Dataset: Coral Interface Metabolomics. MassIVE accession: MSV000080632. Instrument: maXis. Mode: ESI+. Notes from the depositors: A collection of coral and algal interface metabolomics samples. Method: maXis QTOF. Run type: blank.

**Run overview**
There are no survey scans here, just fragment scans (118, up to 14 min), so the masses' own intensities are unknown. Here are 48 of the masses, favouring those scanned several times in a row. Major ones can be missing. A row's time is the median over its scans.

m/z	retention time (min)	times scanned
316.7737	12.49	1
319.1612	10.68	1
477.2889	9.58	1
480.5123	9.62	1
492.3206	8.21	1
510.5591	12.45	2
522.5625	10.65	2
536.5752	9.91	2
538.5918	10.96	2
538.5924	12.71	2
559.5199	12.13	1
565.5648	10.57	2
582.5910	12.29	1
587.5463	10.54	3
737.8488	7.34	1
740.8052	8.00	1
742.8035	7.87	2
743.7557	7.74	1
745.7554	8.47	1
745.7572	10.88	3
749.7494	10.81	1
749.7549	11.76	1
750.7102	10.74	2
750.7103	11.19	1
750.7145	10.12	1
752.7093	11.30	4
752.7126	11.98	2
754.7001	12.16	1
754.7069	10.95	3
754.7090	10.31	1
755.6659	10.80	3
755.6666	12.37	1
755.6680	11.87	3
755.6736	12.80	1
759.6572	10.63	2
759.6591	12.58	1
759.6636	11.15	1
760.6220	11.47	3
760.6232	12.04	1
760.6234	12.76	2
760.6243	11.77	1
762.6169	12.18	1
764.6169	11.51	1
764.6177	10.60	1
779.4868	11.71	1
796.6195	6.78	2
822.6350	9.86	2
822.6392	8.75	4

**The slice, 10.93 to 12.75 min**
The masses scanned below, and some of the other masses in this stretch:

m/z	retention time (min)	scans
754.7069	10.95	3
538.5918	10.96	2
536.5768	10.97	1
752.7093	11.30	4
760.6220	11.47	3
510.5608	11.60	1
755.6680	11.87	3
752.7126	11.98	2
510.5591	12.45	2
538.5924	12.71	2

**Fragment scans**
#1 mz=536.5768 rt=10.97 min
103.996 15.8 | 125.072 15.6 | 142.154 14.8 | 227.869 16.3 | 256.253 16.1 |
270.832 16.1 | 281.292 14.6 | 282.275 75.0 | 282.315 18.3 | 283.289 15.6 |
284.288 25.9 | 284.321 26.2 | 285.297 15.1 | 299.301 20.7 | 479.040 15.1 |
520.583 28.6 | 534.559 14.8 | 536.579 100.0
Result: Tentative composition C36H74NO+. Some main peaks are unassigned, so the spectrum may be mixed.

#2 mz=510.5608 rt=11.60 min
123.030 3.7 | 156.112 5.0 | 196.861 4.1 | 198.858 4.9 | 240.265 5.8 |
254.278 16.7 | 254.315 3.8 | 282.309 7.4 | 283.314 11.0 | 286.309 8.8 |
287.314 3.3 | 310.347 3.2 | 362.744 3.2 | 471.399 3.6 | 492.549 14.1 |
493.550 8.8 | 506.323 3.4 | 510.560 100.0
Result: Tentative composition C34H72NO+.

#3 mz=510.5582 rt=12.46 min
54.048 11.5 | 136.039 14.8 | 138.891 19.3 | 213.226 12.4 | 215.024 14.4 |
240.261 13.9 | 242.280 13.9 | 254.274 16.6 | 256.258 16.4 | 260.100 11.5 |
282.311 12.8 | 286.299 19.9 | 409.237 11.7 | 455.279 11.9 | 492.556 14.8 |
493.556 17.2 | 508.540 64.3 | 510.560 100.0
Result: Tentative composition C34H72NO+. A better scan would help confirm this. Some main peaks are unassigned, so the spectrum may be mixed.

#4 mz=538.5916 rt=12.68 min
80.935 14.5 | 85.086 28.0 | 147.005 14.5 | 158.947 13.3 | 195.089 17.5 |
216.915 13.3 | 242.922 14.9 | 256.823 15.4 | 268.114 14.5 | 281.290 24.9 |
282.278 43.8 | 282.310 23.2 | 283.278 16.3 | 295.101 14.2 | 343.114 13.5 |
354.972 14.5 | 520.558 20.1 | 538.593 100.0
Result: Tentative composition C36H76NO+. Some main peaks are unassigned, so the spectrum may be mixed.

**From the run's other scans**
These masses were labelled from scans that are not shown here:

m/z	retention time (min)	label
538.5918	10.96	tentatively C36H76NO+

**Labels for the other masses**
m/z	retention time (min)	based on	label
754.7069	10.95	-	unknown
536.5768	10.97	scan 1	tentatively C36H74NO+ (the spectrum may be mixed)
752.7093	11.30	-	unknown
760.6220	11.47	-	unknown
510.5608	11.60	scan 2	tentatively C34H72NO+
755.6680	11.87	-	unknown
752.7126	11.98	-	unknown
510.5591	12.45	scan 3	tentatively C34H72NO+ (the spectrum may be mixed)
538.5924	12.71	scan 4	tentatively C36H76NO+ (the spectrum may be mixed)